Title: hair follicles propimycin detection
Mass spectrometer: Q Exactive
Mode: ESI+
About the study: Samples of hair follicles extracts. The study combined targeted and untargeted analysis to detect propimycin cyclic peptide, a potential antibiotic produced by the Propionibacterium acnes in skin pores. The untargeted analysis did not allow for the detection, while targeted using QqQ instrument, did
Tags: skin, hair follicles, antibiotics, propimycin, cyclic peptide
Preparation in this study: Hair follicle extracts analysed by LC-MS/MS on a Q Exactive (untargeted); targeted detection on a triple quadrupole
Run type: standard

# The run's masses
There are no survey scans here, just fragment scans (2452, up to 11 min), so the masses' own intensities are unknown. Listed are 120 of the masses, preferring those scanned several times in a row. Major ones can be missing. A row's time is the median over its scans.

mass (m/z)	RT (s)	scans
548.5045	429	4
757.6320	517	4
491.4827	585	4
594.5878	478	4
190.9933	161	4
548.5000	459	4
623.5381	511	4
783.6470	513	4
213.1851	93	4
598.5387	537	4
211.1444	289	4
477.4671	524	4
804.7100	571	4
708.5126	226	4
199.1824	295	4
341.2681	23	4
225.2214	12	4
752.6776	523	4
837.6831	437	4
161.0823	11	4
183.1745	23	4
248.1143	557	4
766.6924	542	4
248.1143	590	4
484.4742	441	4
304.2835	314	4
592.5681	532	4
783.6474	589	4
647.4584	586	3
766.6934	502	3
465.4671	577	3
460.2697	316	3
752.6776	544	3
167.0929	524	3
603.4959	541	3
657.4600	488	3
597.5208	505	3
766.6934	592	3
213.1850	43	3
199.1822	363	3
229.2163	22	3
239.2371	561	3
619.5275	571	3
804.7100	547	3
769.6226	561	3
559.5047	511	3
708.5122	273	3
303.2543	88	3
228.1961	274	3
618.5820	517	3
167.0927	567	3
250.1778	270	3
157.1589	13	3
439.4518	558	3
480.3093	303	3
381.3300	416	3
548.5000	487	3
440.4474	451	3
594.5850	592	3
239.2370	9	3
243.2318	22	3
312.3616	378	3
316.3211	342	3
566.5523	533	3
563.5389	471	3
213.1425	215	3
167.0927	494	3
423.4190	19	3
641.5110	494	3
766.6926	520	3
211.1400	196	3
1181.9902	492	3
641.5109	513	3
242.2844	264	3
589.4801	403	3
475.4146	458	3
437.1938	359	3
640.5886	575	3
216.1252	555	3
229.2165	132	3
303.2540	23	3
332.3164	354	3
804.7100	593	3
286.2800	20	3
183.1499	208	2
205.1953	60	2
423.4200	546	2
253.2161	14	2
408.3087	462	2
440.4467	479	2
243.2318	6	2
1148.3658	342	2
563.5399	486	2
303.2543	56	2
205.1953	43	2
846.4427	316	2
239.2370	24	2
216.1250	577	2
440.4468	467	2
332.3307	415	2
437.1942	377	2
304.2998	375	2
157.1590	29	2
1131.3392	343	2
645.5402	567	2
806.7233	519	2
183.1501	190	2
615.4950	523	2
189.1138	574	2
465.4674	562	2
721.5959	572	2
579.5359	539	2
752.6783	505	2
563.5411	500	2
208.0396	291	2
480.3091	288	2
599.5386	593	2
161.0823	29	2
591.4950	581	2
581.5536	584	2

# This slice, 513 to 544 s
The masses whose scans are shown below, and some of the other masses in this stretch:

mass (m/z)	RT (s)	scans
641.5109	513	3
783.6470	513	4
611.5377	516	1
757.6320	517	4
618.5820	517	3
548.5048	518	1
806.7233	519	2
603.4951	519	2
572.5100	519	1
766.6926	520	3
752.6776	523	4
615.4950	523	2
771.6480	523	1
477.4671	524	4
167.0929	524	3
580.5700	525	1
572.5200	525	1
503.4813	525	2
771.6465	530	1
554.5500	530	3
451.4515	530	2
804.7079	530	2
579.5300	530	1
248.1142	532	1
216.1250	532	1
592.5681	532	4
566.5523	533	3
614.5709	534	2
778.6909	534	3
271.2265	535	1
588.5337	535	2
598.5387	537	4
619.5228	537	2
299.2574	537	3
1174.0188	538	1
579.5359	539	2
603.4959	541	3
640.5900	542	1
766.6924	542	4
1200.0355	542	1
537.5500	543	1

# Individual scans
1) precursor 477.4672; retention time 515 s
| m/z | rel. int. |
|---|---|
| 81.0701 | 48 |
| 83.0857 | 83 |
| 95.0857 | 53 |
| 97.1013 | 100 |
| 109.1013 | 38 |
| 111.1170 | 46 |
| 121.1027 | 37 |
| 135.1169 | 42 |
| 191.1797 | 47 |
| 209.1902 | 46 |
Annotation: Ion C32H61O2+, likely [M+H]+ of C32H60O2; structure open. Class: Fatty Acyls.
Ranked candidates for C32H60O2 [M+H]+: 28% tetradecyl (8Z,11Z)-octadeca-8,11-dienoate, CCCCCCC=CCC=CCCCCCCC(=O)OCCCCCCCCCCCCCC; 9% 11-methyltridecyl (9Z,12Z)-octadeca-9,12-dienoate, CCCCCC=CCC=CCCCCCCCC(=O)OCCCCCCCCCCC(C)CC; 4% 12-methyltridecyl (9Z,12Z)-octadeca-9,12-dienoate, CCCCCC=CCC=CCCCCCCCC(=O)OCCCCCCCCCCCC(C)C; 59% other
Assigned peaks: 209.1902 C14H25O+; 191.1797 C14H23+; 111.1170 C8H15+; 109.1013 C8H13+; 97.1013 C7H13+; 95.0857 C7H11+; 83.0857 C6H11+; 81.0701 C6H9+

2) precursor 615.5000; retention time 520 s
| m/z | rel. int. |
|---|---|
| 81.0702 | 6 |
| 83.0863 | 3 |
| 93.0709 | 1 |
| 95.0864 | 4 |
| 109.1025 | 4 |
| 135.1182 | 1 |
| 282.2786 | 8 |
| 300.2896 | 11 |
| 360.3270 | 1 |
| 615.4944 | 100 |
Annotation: By mass alone: 95.0864 C7H11+, 83.0863 C6H11+, 81.0702 C6H9+. Formula: undetermined. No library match.

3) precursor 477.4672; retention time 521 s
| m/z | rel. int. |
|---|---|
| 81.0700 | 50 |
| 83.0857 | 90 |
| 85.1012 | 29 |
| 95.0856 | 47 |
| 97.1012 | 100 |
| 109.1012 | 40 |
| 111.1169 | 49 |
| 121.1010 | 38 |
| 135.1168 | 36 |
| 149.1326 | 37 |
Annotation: Ion C32H61O2+, likely [M+H]+ of C32H60O2; structure open. Class: Fatty Acyls.
Ranked candidates for C32H60O2 [M+H]+: 28% tetradecyl (8Z,11Z)-octadeca-8,11-dienoate, CCCCCCC=CCC=CCCCCCCC(=O)OCCCCCCCCCCCCCC; 9% 11-methyltridecyl (9Z,12Z)-octadeca-9,12-dienoate, CCCCCC=CCC=CCCCCCCCC(=O)OCCCCCCCCCCC(C)CC; 4% 12-methyltridecyl (9Z,12Z)-octadeca-9,12-dienoate, CCCCCC=CCC=CCCCCCCCC(=O)OCCCCCCCCCCCC(C)C; 59% other
Assigned peaks: 111.1169 C8H15+; 109.1012 C8H13+; 97.1012 C7H13+; 95.0856 C7H11+; 85.1012 C6H13+; 83.0857 C6H11+; 81.0700 C6H9+

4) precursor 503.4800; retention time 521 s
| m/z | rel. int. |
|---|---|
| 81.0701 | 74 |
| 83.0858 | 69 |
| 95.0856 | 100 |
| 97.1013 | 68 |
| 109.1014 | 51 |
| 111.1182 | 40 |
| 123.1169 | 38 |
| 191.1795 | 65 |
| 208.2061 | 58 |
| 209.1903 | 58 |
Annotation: A weak lead: FA 34:3, C34H62O2, [M+H]+.
Assigned peaks: 209.1903 C14H25O+; 191.1795 C14H23+; 109.1014 C8H13+; 97.1013 C7H13+; 95.0856 C7H11+; 83.0858 C6H11+; 81.0701 C6H9+

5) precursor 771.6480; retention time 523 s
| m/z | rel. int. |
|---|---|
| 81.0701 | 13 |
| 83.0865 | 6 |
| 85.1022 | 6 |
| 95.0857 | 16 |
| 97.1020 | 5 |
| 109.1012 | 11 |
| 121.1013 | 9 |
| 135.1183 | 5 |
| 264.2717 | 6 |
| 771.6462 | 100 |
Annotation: Ion C47H88NaO6+, likely [M+Na]+ of C47H88O6; structure open. Class: Glycerolipids. A better scan would help confirm this.
Assigned peaks: 771.6462 precursor; 109.1012 C8H13+; 97.1020 C7H13+; 95.0857 C7H11+; 85.1022 C6H13+; 83.0865 C6H11+; 81.0701 C6H9+

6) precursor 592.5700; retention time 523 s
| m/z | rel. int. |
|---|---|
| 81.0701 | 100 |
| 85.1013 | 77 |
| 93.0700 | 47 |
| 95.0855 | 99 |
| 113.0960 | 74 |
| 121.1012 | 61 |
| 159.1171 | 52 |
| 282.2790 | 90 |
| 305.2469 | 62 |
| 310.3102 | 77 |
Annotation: By mass alone: 159.1171 C12H15+, 113.0960 C7H13O+, 95.0855 C7H11+, 93.0700 C7H9+, 85.1013 C6H13+, 81.0701 C6H9+. Formula: undetermined. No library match.

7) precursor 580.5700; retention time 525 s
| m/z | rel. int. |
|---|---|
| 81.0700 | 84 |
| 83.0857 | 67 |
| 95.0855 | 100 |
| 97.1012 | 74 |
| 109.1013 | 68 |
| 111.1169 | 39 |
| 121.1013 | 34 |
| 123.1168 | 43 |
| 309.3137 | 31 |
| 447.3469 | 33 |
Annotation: By mass alone: 111.1169 C8H15+, 109.1013 C8H13+, 97.1012 C7H13+, 95.0855 C7H11+, 83.0857 C6H11+, 81.0700 C6H9+. Formula: undetermined. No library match.

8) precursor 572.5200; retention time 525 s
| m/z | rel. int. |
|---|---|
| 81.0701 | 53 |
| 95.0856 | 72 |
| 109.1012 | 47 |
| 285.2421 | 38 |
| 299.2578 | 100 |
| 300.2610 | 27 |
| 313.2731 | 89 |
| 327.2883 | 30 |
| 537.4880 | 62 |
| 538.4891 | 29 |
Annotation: By mass alone: 109.1012 C8H13+, 95.0856 C7H11+, 81.0701 C6H9+. Formula: undetermined. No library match.

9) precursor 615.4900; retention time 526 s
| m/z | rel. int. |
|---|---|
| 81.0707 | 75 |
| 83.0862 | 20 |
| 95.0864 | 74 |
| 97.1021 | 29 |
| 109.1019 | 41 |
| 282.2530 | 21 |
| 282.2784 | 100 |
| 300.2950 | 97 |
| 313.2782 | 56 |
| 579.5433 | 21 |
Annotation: By mass alone: 109.1019 C8H13+, 95.0864 C7H11+, 83.0862 C6H11+, 81.0707 C6H9+. Formula: undetermined. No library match.

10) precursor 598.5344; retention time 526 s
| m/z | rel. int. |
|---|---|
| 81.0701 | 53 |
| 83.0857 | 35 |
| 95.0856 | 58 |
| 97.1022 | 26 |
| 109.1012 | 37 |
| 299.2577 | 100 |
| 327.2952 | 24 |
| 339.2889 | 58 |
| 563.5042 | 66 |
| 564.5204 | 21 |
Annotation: By mass alone: 109.1012 C8H13+, 95.0856 C7H11+, 83.0857 C6H11+, 81.0701 C6H9+. Formula: undetermined. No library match.

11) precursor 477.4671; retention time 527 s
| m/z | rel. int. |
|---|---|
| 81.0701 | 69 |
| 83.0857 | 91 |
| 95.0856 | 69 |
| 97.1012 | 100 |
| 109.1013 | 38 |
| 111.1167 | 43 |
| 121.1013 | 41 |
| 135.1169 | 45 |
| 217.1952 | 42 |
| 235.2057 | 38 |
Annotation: Ion C32H61O2+, likely [M+H]+ of C32H60O2; structure open. Class: Fatty Acyls.
Ranked candidates for C32H60O2 [M+H]+: 28% tetradecyl (8Z,11Z)-octadeca-8,11-dienoate, CCCCCCC=CCC=CCCCCCCC(=O)OCCCCCCCCCCCCCC; 9% 11-methyltridecyl (9Z,12Z)-octadeca-9,12-dienoate, CCCCCC=CCC=CCCCCCCCC(=O)OCCCCCCCCCCC(C)CC; 4% 12-methyltridecyl (9Z,12Z)-octadeca-9,12-dienoate, CCCCCC=CCC=CCCCCCCCC(=O)OCCCCCCCCCCCC(C)C; 59% other
Assigned peaks: 235.2057 C16H27O+; 217.1952 C16H25+; 111.1167 C8H15+; 109.1013 C8H13+; 97.1012 C7H13+; 95.0856 C7H11+; 83.0857 C6H11+; 81.0701 C6H9+

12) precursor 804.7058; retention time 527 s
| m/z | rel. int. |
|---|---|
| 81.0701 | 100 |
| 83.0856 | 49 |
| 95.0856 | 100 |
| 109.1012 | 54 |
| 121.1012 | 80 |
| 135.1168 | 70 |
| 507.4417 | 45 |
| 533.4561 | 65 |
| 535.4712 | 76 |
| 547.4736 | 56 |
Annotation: Level 3: TG 47:3 | C50H90O6 | [M+NH4]+.
Assigned peaks: 547.4736 C35H63O4+; 535.4712 C34H63O4+; 533.4561 C34H61O4+; 507.4417 C32H59O4+; 109.1012 C8H13+; 95.0856 C7H11+; 83.0856 C6H11+; 81.0701 C6H9+

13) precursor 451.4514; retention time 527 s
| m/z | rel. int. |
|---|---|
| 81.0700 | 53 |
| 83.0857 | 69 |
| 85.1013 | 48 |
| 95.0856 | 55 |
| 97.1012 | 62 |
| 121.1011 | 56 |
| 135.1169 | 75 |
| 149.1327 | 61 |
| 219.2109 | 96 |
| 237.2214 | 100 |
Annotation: Ion formula probably C30H59O2+.
Assigned peaks: 237.2214 C16H29O+; 219.2109 C16H27+; 97.1012 C7H13+; 95.0856 C7H11+; 85.1013 C6H13+; 83.0857 C6H11+; 81.0700 C6H9+

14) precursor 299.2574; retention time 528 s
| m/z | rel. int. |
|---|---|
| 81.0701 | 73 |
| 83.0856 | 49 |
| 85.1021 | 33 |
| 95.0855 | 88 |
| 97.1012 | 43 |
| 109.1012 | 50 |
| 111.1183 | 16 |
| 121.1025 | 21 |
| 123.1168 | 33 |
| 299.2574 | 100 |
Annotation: Ion formula probably C18H35O3+.
Assigned peaks: 299.2574 precursor; 109.1012 C8H13+; 97.1012 C7H13+; 95.0855 C7H11+; 85.1021 C6H13+; 83.0856 C6H11+; 81.0701 C6H9+

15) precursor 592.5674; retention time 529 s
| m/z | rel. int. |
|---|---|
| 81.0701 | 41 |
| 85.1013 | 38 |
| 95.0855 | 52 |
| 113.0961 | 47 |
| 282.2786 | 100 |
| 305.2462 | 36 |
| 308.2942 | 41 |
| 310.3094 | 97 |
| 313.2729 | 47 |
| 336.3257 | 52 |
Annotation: Ion C38H74NO3+, likely [M+H]+ of C38H73NO3; structure open. Class: Fatty Acyls. A better scan would help confirm this.
Ranked candidates for C38H73NO3 [M+H]+: 49% 2-(octadecanoylamino)ethyl (Z)-octadec-9-enoate, CCCCCCCCC=CCCCCCCCC(=O)OCCNC(=O)CCCCCCCCCCCCCCCCC; 7% N-(2-hydroxyethyl)-N-[(Z)-octadec-9-enoyl]octadecanamide, CCCCCCCCC=CCCCCCCCC(=O)N(CCO)C(=O)CCCCCCCCCCCCCCCCC; 44% other
Assigned peaks: 336.3257 C22H42NO+; 313.2729 C19H37O3+; 310.3094 C20H40NO+; 308.2942 C20H38NO+; 282.2786 C18H36NO+; 113.0961 C7H13O+; 95.0855 C7H11+; 85.1013 C6H13+; 81.0701 C6H9+

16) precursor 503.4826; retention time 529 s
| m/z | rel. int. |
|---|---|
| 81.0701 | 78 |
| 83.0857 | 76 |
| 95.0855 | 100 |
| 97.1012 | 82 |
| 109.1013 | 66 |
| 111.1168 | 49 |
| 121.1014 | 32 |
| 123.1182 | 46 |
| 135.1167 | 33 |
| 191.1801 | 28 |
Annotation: A weak lead: FA 34:3, C34H62O2, [M+H]+.
Assigned peaks: 191.1801 C14H23+; 111.1168 C8H15+; 109.1013 C8H13+; 97.1012 C7H13+; 95.0855 C7H11+; 83.0857 C6H11+; 81.0701 C6H9+

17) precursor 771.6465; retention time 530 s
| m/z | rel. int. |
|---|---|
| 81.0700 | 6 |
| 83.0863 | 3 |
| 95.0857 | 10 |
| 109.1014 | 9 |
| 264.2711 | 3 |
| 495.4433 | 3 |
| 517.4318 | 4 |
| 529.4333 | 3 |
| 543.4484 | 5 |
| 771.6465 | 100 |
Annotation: Ion C47H88NaO6+, likely [M+Na]+ of C47H88O6; structure open. Class: Glycerolipids. A better scan would help confirm this.
Assigned peaks: 771.6465 precursor; 495.4433 C31H59O4+; 109.1014 C8H13+; 95.0857 C7H11+; 83.0863 C6H11+; 81.0700 C6H9+

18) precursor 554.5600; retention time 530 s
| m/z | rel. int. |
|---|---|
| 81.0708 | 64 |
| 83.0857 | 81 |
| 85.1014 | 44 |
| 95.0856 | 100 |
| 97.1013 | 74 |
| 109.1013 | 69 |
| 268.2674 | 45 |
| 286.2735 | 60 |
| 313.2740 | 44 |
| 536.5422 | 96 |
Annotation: By mass alone: 109.1013 C8H13+, 97.1013 C7H13+, 95.0856 C7H11+, 85.1014 C6H13+, 83.0857 C6H11+. Formula: undetermined. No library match.

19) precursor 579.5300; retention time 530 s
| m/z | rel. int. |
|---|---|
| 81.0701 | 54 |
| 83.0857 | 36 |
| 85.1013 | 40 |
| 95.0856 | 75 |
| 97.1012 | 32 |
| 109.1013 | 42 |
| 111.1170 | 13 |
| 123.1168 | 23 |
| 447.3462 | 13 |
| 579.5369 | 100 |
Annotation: By mass alone: 111.1170 C8H15+, 109.1013 C8H13+, 97.1012 C7H13+, 95.0856 C7H11+, 85.1013 C6H13+, 83.0857 C6H11+, 81.0701 C6H9+. Formula: undetermined. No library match.

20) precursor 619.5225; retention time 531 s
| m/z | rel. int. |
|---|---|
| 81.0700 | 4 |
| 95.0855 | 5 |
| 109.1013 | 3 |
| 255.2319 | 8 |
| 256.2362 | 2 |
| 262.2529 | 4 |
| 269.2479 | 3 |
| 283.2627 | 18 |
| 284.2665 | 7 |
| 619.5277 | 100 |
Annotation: By mass alone: 109.1013 C8H13+, 95.0855 C7H11+, 81.0700 C6H9+. Formula: undetermined. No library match.

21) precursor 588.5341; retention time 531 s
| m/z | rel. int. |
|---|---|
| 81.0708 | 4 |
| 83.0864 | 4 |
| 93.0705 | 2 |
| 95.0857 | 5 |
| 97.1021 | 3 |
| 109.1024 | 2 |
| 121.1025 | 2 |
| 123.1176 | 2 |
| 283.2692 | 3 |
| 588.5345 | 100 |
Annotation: A weak lead: Cer 36:1;O2, C36H71NO3, [M+Na]+. This ion alone may not settle the call.
Assigned peaks: 588.5345 precursor; 97.1021 C7H13+; 95.0857 C7H11+; 93.0705 C7H9+; 83.0864 C6H11+; 81.0708 C6H9+

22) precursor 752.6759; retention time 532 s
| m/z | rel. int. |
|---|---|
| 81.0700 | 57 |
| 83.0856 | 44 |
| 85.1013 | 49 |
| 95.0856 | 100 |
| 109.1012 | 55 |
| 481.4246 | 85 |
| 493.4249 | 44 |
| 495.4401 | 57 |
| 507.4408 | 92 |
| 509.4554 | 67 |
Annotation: [M+NH4]+ of TG 43:1, C46H86O6 (rule-based lipid annotation).
Assigned peaks: 509.4554 C32H61O4+; 507.4408 C32H59O4+; 495.4401 C31H59O4+; 493.4249 C31H57O4+; 481.4246 C30H57O4+; 109.1012 C8H13+; 95.0856 C7H11+; 85.1013 C6H13+; 83.0856 C6H11+; 81.0700 C6H9+

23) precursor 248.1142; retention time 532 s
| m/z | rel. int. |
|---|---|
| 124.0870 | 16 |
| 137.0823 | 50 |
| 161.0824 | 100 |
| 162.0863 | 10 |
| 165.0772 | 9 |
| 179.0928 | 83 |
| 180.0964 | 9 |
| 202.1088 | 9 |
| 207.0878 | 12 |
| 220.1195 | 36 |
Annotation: Ion formula probably C11H14N5O2+.
Assigned peaks: 220.1195 C10H14N5O+ loss of CO; 207.0878 C9H11N4O2+ loss of C2H3N; 202.1088 C10H12N5+ loss of CH2O2; 179.0928 C8H11N4O+ loss of C3H3NO; 165.0772 C7H9N4O+ loss of C4H5NO; 161.0824 C8H9N4+ loss of C3H5NO2; 137.0823 C6H9N4+; 124.0870 C6H10N3+

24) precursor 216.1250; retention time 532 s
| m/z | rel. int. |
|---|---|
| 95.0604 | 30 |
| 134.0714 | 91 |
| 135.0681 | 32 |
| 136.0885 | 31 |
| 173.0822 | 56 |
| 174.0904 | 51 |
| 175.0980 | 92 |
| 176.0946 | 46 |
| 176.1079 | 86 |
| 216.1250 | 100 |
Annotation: Ion formula probably C11H14N5+. The call may need more than this one scan.
Assigned peaks: 216.1250 precursor; 175.0980 C9H11N4+ loss of C2H3N; 174.0904 C9H10N4+•; 173.0822 C9H9N4+ loss of C2H5N; 134.0714 C7H8N3+ loss of C4H6N2; 95.0604 C5H7N2+

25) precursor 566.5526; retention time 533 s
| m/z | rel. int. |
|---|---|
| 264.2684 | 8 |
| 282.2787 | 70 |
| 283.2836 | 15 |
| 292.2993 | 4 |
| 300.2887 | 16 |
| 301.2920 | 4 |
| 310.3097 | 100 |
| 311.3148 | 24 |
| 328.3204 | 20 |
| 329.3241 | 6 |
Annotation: Appears at about the same time as scan 21, and the two masses fit one molecule, C36H71NO3, as [M+Na]+ there and [M+H]+ here. A weak lead: Cer 36:1;O2, C36H71NO3, [M+H]+. A better scan would help confirm this.
Assigned peaks: 328.3204 C20H42NO2+; 310.3097 C20H40NO+; 300.2887 C18H38NO2+; 282.2787 C18H36NO+; 264.2684 C18H34N+

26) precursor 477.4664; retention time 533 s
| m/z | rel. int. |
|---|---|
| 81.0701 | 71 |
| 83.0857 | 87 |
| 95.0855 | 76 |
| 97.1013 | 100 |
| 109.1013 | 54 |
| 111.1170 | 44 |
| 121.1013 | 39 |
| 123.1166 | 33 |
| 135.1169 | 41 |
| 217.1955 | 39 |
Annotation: Ion C32H61O2+, likely [M+H]+ of C32H60O2; structure open. Class: Fatty Acyls.
Ranked candidates for C32H60O2 [M+H]+: 28% tetradecyl (8Z,11Z)-octadeca-8,11-dienoate, CCCCCCC=CCC=CCCCCCCC(=O)OCCCCCCCCCCCCCC; 9% 11-methyltridecyl (9Z,12Z)-octadeca-9,12-dienoate, CCCCCC=CCC=CCCCCCCCC(=O)OCCCCCCCCCCC(C)CC; 4% 12-methyltridecyl (9Z,12Z)-octadeca-9,12-dienoate, CCCCCC=CCC=CCCCCCCCC(=O)OCCCCCCCCCCCC(C)C; 59% other
Assigned peaks: 217.1955 C16H25+; 111.1170 C8H15+; 109.1013 C8H13+; 97.1013 C7H13+; 95.0855 C7H11+; 83.0857 C6H11+; 81.0701 C6H9+

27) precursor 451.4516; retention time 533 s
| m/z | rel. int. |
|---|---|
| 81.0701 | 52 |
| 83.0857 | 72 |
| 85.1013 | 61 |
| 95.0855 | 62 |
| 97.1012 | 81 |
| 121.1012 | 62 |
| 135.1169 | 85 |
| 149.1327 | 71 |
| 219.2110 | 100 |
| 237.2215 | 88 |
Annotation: Ion formula probably C30H59O2+.
Assigned peaks: 237.2215 C16H29O+; 219.2110 C16H27+; 97.1012 C7H13+; 95.0855 C7H11+; 85.1013 C6H13+; 83.0857 C6H11+; 81.0701 C6H9+

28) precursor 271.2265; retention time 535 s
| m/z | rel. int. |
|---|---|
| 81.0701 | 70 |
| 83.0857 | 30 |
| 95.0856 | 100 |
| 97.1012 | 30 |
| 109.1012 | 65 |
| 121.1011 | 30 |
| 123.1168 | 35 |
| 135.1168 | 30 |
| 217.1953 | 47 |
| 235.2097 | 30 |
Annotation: Ion C16H31O3+, likely [M+H]+ of C16H30O3; structure open.
Assigned peaks: 217.1953 C16H25+ loss of 3 H2O; 109.1012 C8H13+; 97.1012 C7H13+; 95.0856 C7H11+; 83.0857 C6H11+; 81.0701 C6H9+

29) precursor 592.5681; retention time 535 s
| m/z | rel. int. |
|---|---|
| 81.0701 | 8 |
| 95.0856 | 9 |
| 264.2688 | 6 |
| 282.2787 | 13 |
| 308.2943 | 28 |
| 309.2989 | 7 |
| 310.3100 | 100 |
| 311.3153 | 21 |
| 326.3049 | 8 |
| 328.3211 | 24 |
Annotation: [M+H]+ of C38H73NO3; a weak lead is 2-(octadecanoylamino)ethyl (Z)-octadec-9-enoate, CCCCCCCCC=CCCCCCCCC(=O)OCCNC(=O)CCCCCCCCCCCCCCCCC or something close to it. Class: Fatty Acyls.
Assigned peaks: 328.3211 C20H42NO2+; 326.3049 C20H40NO2+; 310.3100 C20H40NO+; 308.2943 C20H38NO+; 282.2787 C18H36NO+; 264.2688 C18H34N+; 95.0856 C7H11+; 81.0701 C6H9+

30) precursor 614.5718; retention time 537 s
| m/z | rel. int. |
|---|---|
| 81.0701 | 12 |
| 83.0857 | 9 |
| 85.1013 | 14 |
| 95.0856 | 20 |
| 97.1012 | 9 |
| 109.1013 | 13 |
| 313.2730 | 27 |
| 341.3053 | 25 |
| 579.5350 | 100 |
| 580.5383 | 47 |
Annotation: diacylglycerol; DG 16:0_18:0; C37H72O5; [M+NH4]+.
Assigned peaks: 579.5350 C37H71O4+ loss of H2O + NH3; 341.3053 C21H41O3+; 313.2730 C19H37O3+; 109.1013 C8H13+; 97.1012 C7H13+; 95.0856 C7H11+; 85.1013 C6H13+; 83.0857 C6H11+; 81.0701 C6H9+

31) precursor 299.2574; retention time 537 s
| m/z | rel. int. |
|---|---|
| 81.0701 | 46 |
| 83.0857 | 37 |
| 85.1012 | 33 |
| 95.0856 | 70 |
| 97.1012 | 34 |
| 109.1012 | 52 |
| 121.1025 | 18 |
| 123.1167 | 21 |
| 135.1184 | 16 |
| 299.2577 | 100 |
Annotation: Ion formula probably C18H35O3+.
Assigned peaks: 299.2577 precursor; 109.1012 C8H13+; 97.1012 C7H13+; 95.0856 C7H11+; 85.1012 C6H13+; 83.0857 C6H11+; 81.0701 C6H9+

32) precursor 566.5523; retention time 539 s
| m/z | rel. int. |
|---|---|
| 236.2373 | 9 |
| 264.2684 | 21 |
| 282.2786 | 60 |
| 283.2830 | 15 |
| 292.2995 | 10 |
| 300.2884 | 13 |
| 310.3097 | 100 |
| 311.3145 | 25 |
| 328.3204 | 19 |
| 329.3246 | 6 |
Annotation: Elutes with scan 21, and the two masses fit one molecule, C36H71NO3, as [M+Na]+ there and [M+H]+ here. That would make the ion C36H72NO3+.
Assigned peaks: 328.3204 C20H42NO2+; 310.3097 C20H40NO+; 292.2995 C20H38N+; 282.2786 C18H36NO+; 264.2684 C18H34N+; 236.2373 C16H30N+

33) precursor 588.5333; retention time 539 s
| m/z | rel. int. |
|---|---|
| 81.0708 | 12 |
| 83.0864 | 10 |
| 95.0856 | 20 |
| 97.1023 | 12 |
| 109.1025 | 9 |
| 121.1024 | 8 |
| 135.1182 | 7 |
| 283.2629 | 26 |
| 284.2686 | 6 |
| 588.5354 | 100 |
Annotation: Ion formula probably C36H71NNaO3+. This ion alone may not settle the call.
Assigned peaks: 588.5354 precursor; 283.2629 C18H35O2+; 95.0856 C7H11+; 83.0864 C6H11+; 81.0708 C6H9+

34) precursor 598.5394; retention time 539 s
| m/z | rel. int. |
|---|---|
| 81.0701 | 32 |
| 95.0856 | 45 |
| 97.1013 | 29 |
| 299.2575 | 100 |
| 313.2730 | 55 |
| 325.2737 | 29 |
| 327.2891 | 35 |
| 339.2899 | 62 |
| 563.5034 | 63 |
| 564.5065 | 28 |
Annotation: Lipid: DG 33:1 (C36H68O5, [M+NH4]+).
Assigned peaks: 563.5034 C36H67O4+ loss of H2O + NH3; 339.2899 C21H39O3+; 327.2891 C20H39O3+; 325.2737 C20H37O3+; 313.2730 C19H37O3+; 299.2575 C18H35O3+; 97.1013 C7H13+; 95.0856 C7H11+; 81.0701 C6H9+

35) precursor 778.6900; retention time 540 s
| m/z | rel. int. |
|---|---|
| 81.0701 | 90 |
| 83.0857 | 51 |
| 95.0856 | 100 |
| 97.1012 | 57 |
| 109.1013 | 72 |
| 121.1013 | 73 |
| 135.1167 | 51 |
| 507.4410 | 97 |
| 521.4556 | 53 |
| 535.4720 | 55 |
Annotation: triacylglycerol; TG 45:2; C48H88O6; [M+NH4]+.
Assigned peaks: 535.4720 C34H63O4+; 521.4556 C33H61O4+; 507.4410 C32H59O4+; 109.1013 C8H13+; 97.1012 C7H13+; 95.0856 C7H11+; 83.0857 C6H11+; 81.0701 C6H9+

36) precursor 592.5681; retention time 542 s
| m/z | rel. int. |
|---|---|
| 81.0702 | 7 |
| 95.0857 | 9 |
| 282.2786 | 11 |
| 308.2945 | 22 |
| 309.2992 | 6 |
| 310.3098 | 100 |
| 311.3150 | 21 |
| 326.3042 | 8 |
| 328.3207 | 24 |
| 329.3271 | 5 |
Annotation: Ion C38H74NO3+, likely [M+H]+ of C38H73NO3; structure open. Class: Fatty Acyls. A better scan would help confirm this.
Ranked candidates for C38H73NO3 [M+H]+: 44% 2-(octadecanoylamino)ethyl (Z)-octadec-9-enoate, CCCCCCCCC=CCCCCCCCC(=O)OCCNC(=O)CCCCCCCCCCCCCCCCC; 6% N-(2-hydroxyethyl)-N-[(Z)-octadec-9-enoyl]octadecanamide, CCCCCCCCC=CCCCCCCCC(=O)N(CCO)C(=O)CCCCCCCCCCCCCCCCC; 50% other
Assigned peaks: 328.3207 C20H42NO2+; 326.3042 C20H40NO2+; 310.3098 C20H40NO+; 308.2945 C20H38NO+; 282.2786 C18H36NO+; 95.0857 C7H11+; 81.0702 C6H9+

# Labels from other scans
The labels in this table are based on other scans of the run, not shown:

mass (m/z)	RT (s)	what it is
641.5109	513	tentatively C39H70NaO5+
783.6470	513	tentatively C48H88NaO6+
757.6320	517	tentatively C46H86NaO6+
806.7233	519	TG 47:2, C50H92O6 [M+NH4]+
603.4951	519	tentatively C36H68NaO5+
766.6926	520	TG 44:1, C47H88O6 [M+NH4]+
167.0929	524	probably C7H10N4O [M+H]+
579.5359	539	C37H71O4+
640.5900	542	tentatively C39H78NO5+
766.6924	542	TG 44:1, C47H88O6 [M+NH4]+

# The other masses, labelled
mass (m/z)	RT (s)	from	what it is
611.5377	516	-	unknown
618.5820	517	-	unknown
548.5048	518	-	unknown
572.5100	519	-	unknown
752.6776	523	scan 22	TG 43:1, C46H86O6 [M+NH4]+
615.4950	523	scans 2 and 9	unknown
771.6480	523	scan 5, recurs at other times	probably C47H88O6 [M+Na]+ (perhaps background, or a peak's tail)
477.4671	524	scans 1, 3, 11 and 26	probably C32H60O2 [M+H]+
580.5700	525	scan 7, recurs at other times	unknown (perhaps background, or a peak's tail)
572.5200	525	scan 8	unknown
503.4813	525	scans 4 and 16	tentatively FA 34:3, C34H62O2 [M+H]+
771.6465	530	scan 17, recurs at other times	probably C47H88O6 [M+Na]+ (perhaps background, or a peak's tail)
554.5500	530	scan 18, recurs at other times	unknown (perhaps background, or a peak's tail)
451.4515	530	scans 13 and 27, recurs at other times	tentatively C30H59O2+ (perhaps background, or a peak's tail)
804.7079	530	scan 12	TG 47:3, C50H90O6 [M+NH4]+
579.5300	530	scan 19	unknown
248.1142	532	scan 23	tentatively C11H14N5O2+
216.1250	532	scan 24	tentatively C11H14N5+
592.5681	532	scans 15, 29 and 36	tentatively 2-(octadecanoylamino)ethyl (Z)-octadec-9-enoate or an isomer, C38H73NO3 [M+H]+
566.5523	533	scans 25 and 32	tentatively Cer 36:1;O2, C36H71NO3 [M+H]+
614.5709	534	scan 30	DG 16:0_18:0, C37H72O5 [M+NH4]+
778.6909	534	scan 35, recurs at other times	TG 45:2, C48H88O6 [M+NH4]+ (perhaps background, or a peak's tail)
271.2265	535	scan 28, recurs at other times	probably C16H30O3 [M+H]+ (perhaps background, or a peak's tail)
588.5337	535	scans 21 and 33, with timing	probably [M+Na]+ of the molecule that gives 566.5523 (tentatively Cer 36:1;O2)
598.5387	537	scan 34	DG 33:1, C36H68O5 [M+NH4]+
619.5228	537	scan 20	unknown
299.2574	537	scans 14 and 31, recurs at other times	tentatively C18H35O3+ (perhaps background, or a peak's tail)
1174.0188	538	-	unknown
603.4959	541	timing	probably [M+Na]+ of the molecule that gives 598.5387 (DG 33:1)
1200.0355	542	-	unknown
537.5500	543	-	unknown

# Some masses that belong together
- At 533 s, 2 masses probably come from one molecule, tentatively Cer 36:1;O2 (C36H71NO3): 566.5523 [M+H]+ and 588.5337 [M+Na]+.
- At 537 s, 2 masses probably come from one molecule, DG 33:1 (C36H68O5): 598.5387 [M+NH4]+ and 603.4959 [M+Na]+.